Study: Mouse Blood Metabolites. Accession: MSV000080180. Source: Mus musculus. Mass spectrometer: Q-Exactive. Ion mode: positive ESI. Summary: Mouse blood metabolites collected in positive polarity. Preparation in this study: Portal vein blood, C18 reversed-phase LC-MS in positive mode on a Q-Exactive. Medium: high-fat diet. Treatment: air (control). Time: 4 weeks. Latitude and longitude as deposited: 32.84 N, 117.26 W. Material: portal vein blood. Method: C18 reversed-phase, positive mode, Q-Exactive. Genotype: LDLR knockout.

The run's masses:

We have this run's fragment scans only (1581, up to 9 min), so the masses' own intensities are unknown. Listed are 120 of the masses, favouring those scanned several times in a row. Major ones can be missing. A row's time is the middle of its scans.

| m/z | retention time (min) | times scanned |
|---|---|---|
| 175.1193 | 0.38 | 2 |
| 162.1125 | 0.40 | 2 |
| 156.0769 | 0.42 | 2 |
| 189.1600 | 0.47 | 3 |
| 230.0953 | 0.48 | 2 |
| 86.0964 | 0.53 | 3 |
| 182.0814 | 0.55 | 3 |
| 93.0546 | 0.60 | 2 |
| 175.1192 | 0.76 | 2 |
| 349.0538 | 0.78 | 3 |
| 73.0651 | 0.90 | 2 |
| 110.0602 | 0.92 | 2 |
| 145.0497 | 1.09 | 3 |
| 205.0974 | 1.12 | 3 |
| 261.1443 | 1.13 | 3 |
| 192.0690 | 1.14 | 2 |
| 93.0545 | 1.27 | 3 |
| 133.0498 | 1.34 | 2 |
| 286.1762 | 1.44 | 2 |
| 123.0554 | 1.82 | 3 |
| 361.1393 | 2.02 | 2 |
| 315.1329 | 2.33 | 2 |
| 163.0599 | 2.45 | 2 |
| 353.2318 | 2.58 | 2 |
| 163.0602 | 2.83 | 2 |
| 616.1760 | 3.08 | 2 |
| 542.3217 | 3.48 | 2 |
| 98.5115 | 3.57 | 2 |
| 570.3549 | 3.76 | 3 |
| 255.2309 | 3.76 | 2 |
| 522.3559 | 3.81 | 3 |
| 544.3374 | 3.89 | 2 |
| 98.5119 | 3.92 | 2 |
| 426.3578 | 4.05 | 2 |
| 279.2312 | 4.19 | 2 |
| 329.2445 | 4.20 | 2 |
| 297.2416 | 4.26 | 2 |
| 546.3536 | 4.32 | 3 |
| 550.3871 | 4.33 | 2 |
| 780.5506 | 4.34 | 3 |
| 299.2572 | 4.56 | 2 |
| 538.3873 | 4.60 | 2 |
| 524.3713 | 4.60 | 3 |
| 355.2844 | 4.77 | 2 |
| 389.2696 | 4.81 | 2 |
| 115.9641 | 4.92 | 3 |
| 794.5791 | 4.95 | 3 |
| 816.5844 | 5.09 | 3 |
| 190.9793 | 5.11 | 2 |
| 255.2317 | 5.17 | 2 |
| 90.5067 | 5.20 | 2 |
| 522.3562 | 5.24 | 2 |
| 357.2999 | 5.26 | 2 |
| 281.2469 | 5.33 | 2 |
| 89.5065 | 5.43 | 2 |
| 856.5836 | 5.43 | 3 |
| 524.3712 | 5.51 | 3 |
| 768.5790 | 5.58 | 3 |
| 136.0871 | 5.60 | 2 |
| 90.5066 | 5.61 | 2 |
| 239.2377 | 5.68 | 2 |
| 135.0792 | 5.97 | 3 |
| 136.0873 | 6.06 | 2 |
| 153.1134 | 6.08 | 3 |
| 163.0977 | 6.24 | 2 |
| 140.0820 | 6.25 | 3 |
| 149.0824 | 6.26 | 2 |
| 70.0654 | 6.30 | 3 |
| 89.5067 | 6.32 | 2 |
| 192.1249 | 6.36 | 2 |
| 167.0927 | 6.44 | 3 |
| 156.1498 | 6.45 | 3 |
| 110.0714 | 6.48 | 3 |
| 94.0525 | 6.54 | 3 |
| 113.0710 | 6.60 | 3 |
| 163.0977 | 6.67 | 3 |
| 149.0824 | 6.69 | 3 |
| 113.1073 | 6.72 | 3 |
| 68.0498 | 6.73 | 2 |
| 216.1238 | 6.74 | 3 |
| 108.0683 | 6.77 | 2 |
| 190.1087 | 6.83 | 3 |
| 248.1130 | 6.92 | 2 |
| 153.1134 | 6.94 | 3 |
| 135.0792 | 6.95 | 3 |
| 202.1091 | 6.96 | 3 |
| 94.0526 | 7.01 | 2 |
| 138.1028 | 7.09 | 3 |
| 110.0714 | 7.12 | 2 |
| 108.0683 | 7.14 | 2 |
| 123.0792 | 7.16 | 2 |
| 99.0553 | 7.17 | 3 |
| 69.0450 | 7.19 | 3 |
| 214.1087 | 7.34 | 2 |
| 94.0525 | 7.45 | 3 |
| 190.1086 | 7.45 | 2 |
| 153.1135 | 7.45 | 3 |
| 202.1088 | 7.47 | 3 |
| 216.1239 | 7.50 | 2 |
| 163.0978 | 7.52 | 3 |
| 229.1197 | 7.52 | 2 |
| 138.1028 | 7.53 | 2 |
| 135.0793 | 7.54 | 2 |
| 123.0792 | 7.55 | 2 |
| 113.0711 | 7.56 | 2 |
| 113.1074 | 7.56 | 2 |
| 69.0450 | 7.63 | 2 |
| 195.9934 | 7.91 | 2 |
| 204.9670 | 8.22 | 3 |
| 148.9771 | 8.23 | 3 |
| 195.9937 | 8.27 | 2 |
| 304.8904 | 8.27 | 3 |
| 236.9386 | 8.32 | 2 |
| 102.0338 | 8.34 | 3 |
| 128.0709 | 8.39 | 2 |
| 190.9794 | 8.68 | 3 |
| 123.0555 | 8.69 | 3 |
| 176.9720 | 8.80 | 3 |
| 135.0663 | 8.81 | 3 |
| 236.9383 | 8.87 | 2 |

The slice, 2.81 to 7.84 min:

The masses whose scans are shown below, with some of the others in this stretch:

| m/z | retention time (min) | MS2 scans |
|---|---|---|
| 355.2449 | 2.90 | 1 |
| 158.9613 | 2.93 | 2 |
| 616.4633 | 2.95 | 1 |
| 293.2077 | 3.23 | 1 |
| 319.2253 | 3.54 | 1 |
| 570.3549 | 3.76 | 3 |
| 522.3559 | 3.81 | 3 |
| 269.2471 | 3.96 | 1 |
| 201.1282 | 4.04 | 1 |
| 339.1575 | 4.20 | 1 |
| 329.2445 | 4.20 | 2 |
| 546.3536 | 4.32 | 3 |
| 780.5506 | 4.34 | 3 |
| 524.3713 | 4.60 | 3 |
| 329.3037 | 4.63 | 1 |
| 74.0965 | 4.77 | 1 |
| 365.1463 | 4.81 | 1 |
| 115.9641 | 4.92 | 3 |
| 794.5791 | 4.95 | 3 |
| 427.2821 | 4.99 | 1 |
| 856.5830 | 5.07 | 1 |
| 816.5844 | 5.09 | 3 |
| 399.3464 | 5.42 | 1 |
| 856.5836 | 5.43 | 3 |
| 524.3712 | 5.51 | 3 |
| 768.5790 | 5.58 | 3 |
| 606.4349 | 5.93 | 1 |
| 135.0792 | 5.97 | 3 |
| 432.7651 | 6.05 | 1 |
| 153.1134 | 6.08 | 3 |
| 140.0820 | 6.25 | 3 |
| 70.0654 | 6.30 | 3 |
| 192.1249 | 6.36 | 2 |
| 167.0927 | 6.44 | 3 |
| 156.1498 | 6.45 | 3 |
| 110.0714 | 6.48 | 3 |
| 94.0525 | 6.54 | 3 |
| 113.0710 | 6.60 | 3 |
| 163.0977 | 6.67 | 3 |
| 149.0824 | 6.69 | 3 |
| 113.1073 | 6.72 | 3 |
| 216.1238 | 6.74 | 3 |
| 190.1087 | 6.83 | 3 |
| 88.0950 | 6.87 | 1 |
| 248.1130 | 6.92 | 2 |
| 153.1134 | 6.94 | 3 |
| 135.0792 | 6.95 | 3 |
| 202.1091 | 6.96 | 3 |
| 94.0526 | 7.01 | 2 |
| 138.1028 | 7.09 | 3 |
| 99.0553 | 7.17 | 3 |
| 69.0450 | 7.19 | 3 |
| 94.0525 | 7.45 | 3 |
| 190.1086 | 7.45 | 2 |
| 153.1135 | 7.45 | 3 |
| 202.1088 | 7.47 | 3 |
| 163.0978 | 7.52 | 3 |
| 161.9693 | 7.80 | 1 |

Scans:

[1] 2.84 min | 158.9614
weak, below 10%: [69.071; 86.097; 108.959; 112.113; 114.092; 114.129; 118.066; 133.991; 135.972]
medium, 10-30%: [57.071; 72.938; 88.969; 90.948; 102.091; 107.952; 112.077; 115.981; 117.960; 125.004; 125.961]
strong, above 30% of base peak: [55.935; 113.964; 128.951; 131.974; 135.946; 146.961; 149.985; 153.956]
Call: Reads as salt cluster ion.

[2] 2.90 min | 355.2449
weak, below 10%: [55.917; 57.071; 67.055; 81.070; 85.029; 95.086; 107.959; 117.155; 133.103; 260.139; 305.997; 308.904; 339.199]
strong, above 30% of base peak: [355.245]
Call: Tentative composition C18H36NaO5+. This ion alone may not settle the call.

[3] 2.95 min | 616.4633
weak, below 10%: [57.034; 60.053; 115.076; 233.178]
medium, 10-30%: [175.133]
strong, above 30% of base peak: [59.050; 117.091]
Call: Likely PPG (10), CC(O)COC(C)COC(C)COC(C)COC(C)COC(C)COC(C)COC(C)COC(C)COC(C)CO (C30H62O11, [M+NH4]+). Likely class: Organooxygen compounds.
Chance of each structure for C30H62O11 [M+NH4]+: PPG (10), CC(O)COC(C)COC(C)COC(C)COC(C)COC(C)COC(C)COC(C)COC(C)COC(C)CO 0.81 | CC(O)COC(C)COC(C)COC(C)COC(C)COCC(C)OCC(C)OCC(C)OCC(C)OCC(C)O 0.06 | other 0.13
Assigned peaks: 175.133 = C9H19O3+ | 117.091 = C6H13O2+ | 59.050 = C3H7O+ | 57.034 = C3H5O+

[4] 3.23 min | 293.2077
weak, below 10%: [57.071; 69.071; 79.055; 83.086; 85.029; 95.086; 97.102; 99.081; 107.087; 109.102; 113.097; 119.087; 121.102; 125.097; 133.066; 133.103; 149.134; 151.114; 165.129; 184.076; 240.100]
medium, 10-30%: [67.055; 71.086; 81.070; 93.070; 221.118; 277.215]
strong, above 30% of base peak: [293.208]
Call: By mass alone: 125.097 C8H13O+, 107.087 C8H11+, 97.102 C7H13+, 95.086 C7H11+, 93.070 C7H9+, 85.029 C4H5O2+, 83.086 C6H11+, 81.070 C6H9+, 79.055 C6H7+, 71.086 C5H11+, 69.071 C5H9+, 67.055 C5H7+, 57.071 C4H9+. No confident formula. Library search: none.

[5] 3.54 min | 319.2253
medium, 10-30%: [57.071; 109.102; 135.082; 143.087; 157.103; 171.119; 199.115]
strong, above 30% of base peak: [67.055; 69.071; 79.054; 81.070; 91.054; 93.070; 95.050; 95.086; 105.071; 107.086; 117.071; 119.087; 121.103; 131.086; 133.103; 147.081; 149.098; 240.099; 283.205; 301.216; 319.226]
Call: Neutral losses: H2O to 301.216, 2 H2O to 283.205. By mass alone: 131.086 C10H11+, 109.102 C8H13+, 107.086 C8H11+, 105.071 C8H9+, 95.086 C7H11+, 95.050 C6H7O+, 93.070 C7H9+, 91.054 C7H7+, 81.070 C6H9+, 79.054 C6H7+, 69.071 C5H9+, 67.055 C5H7+, 57.071 C4H9+. No confident formula. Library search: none.

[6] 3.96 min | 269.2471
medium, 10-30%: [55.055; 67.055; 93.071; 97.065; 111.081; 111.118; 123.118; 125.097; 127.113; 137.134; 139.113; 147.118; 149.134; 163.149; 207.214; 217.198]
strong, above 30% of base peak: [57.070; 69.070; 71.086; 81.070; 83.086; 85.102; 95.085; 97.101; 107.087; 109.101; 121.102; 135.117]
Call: The ion is C17H33O2+. Likely class: Fatty Acyls.
Chance of each structure for C17H34O3 [M+H-H2O]+: methyl 7-hydroxyhexadecanoate, CCCCCCCCCC(O)CCCCCC(=O)OC 0.07 | methyl 10-hydroxyhexadecanoate, CCCCCCC(O)CCCCCCCCC(=O)OC 0.07 | methyl 8-hydroxyhexadecanoate, CCCCCCCCC(O)CCCCCCC(=O)OC 0.06 | methyl 6-hydroxyhexadecanoate, CCCCCCCCCCC(O)CCCCC(=O)OC 0.05 | methyl 9-hydroxyhexadecanoate, CCCCCCCC(O)CCCCCCCC(=O)OC 0.03 | other 0.72
Assigned peaks: 135.117 = C10H15+ | 125.097 = C8H13O+ | 121.102 = C9H13+ | 111.118 = C8H15+ | 111.081 = C7H11O+ | 109.101 = C8H13+ | 107.087 = C8H11+ | 97.101 = C7H13+ | 97.065 = C6H9O+ | 95.085 = C7H11+ | 93.071 = C7H9+ | 85.102 = C6H13+ | 83.086 = C6H11+ | 81.070 = C6H9+ | 71.086 = C5H11+ | 69.070 = C5H9+ | 67.055 = C5H7+ | 57.070 = C4H9+ | 55.055 = C4H7+

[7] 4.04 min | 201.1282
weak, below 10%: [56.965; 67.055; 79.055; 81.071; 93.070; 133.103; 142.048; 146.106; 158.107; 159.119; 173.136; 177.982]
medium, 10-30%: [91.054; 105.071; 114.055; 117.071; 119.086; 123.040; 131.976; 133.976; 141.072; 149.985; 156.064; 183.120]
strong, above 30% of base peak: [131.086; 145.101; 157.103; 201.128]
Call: The ion is C14H17O+.

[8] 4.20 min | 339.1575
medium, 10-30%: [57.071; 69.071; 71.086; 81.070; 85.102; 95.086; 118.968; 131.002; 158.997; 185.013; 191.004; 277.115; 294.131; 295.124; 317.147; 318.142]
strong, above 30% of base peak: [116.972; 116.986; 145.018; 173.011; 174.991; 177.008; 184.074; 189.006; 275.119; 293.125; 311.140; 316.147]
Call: By mass alone: 95.086 C7H11+, 85.102 C6H13+, 81.070 C6H9+, 71.086 C5H11+, 69.071 C5H9+, 57.071 C4H9+. No confident formula. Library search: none.

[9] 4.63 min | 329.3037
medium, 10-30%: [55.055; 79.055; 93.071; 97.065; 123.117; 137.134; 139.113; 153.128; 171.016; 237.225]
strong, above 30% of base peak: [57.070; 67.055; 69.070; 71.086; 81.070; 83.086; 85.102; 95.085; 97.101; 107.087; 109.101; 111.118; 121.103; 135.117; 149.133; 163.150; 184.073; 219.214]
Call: By mass alone: 123.117 C9H15+, 109.101 C8H13+, 107.087 C8H11+, 97.101 C7H13+, 97.065 C6H9O+, 95.085 C7H11+, 93.071 C7H9+, 85.102 C6H13+, 83.086 C6H11+, 81.070 C6H9+, 79.055 C6H7+, 71.086 C5H11+, 69.070 C5H9+, 67.055 C5H7+, 57.070 C4H9+, 55.055 C4H7+. No confident formula. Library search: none.

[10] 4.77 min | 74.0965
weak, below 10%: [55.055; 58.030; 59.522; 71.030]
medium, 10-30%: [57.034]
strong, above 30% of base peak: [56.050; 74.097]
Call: Tentative composition C4H12N+. Possibly formed in the source.

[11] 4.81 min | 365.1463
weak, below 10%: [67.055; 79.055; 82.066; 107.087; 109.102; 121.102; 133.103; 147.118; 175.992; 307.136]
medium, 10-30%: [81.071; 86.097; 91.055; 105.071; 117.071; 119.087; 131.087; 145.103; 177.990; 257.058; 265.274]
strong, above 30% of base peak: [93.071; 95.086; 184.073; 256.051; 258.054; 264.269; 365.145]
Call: By mass alone: 121.102 C9H13+, 109.102 C8H13+, 107.087 C8H11+, 105.071 C8H9+, 95.086 C7H11+, 93.071 C7H9+, 91.055 C7H7+, 86.097 C5H12N+, 82.066 C5H8N+, 81.071 C6H9+, 79.055 C6H7+, 67.055 C5H7+. No confident formula. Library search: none.

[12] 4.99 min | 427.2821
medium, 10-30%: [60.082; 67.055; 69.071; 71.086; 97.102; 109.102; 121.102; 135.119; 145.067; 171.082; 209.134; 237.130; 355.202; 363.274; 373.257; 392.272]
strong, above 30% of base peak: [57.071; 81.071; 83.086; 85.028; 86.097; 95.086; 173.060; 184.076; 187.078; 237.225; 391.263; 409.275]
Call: Neutral losses: 2 H2O to 391.263. By mass alone: 109.102 C8H13+, 97.102 C7H13+, 95.086 C7H11+, 86.097 C5H12N+, 85.028 C4H5O2+, 83.086 C6H11+, 81.071 C6H9+, 71.086 C5H11+, 69.071 C5H9+, 67.055 C5H7+, 60.082 C3H10N+, 57.071 C4H9+. No confident formula. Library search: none.

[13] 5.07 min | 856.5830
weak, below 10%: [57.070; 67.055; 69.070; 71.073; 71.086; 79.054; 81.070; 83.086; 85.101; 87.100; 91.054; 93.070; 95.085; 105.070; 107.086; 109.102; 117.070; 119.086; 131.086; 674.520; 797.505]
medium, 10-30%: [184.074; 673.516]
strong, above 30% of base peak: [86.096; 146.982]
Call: Probably PC 40:6, C48H84NO8P, as [M+Na]+.
Assigned peaks: 797.505 = C45H75NaO8P+ loss of C3H9N | 146.982 = C2H5NaO4P+ | 131.086 = C10H11+ | 119.086 = C9H11+ | 117.070 = C9H9+ | 105.070 = C8H9+ | 95.085 = C7H11+ | 93.070 = C7H9+ | 91.054 = C7H7+ | 86.096 = C5H12N+ | 85.101 = C6H13+ | 81.070 = C6H9+ | 79.054 = C6H7+ | 71.086 = C5H11+ | 67.055 = C5H7+ | 57.070 = C4H9+

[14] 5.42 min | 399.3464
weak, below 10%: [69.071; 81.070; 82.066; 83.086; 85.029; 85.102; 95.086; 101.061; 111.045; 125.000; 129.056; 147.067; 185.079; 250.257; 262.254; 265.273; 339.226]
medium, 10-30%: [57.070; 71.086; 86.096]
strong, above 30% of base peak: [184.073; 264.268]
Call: By mass alone: 86.096 C5H12N+, 85.102 C6H13+, 85.029 C4H5O2+, 71.086 C5H11+, 57.070 C4H9+. No confident formula. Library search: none.

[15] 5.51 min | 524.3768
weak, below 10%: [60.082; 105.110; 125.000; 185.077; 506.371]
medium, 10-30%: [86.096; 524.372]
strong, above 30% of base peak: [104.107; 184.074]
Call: By mass alone: 104.107 C5H14NO+, 86.096 C5H12N+. No confident formula. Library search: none.

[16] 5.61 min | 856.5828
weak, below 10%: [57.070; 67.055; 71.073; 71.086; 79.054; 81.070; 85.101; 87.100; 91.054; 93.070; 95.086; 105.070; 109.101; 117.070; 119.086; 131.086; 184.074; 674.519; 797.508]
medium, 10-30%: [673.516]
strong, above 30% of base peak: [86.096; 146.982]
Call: Probably PC 40:6, C48H84NO8P, as [M+Na]+.
Assigned peaks: 797.508 = C45H75NaO8P+ loss of C3H9N | 146.982 = C2H5NaO4P+ | 105.070 = C8H9+ | 95.086 = C7H11+ | 93.070 = C7H9+ | 91.054 = C7H7+ | 86.096 = C5H12N+ | 85.101 = C6H13+ | 81.070 = C6H9+ | 79.054 = C6H7+ | 71.086 = C5H11+ | 67.055 = C5H7+ | 57.070 = C4H9+

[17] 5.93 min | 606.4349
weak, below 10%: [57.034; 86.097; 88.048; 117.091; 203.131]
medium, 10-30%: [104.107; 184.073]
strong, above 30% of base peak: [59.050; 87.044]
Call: By mass alone: 104.107 C5H14NO+, 87.044 C4H7O2+, 59.050 C3H7O+. Tentative formulas, best first: C35H60NO7+ 0.39. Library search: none.

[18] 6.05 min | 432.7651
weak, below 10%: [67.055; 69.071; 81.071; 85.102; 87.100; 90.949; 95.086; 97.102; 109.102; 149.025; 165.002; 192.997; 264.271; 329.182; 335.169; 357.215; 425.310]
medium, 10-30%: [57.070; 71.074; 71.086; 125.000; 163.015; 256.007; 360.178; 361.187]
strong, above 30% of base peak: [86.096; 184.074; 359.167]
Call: By mass alone: 109.102 C8H13+, 95.086 C7H11+, 86.096 C5H12N+, 81.071 C6H9+, 71.086 C5H11+, 69.071 C5H9+, 57.070 C4H9+. No confident formula. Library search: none.

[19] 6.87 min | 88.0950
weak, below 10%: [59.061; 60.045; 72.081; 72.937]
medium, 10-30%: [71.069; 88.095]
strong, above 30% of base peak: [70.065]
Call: No confident formula. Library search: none.

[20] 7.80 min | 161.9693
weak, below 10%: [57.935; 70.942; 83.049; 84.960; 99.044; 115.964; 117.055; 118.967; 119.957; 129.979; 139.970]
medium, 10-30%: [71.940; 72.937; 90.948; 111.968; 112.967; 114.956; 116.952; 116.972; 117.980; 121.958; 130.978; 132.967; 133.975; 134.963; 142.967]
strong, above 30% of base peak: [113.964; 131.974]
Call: Reads as inorganic or metal-containing ion.

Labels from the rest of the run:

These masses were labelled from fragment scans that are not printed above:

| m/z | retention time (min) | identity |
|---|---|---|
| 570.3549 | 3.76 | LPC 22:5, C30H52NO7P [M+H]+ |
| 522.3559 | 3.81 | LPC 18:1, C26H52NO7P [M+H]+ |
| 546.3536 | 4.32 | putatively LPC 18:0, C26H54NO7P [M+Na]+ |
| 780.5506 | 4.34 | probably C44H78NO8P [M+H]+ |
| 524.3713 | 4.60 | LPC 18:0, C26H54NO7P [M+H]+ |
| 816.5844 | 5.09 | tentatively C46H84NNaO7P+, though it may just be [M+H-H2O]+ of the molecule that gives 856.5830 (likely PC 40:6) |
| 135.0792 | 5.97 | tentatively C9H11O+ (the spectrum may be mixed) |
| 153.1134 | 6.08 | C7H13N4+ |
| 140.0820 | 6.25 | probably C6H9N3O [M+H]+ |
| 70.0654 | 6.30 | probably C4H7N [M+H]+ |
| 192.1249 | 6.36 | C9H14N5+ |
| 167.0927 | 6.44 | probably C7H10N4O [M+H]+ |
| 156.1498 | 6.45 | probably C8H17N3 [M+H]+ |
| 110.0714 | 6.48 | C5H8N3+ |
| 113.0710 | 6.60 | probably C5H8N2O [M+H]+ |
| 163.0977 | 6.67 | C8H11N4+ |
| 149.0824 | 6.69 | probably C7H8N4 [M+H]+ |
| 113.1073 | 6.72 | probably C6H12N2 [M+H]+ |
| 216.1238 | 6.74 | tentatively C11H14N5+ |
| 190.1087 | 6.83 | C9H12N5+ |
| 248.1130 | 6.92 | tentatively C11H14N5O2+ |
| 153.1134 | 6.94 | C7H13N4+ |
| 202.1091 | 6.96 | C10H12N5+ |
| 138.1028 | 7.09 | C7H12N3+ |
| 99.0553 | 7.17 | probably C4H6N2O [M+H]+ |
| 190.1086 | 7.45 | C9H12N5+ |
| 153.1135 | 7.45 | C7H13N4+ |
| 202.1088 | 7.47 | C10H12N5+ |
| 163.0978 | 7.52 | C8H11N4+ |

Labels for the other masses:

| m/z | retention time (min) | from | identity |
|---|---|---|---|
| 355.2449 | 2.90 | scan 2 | tentatively C18H36NaO5+ |
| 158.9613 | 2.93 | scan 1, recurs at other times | probably a salt cluster ion (perhaps background, or a peak's tail) |
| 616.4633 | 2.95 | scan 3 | likely PPG (10), C30H62O11 [M+NH4]+, usually a lab contaminant |
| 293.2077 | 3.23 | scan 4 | unlabelled |
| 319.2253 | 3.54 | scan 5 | unlabelled |
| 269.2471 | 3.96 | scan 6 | C17H33O2+ |
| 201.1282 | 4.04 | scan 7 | probably C14H17O+ |
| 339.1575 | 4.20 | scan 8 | unlabelled |
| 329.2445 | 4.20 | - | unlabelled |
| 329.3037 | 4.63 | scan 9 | unlabelled |
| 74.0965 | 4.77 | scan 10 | tentatively C4H12N+ |
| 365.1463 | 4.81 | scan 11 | unlabelled |
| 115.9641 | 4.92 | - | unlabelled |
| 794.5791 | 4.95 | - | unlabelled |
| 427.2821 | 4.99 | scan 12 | unlabelled |
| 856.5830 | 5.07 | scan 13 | likely PC 40:6, C48H84NO8P [M+Na]+ |
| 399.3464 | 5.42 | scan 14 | unlabelled |
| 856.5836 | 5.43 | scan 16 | likely PC 40:6, C48H84NO8P [M+Na]+ |
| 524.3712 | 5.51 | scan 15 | unlabelled |
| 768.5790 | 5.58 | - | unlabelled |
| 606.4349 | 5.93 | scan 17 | unlabelled |
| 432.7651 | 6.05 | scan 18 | unlabelled |
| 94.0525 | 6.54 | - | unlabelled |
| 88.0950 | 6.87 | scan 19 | unlabelled |
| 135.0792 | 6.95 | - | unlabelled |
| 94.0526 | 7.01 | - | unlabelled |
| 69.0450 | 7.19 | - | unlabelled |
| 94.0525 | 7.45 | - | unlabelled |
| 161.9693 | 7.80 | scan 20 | probably an inorganic or metal-containing ion |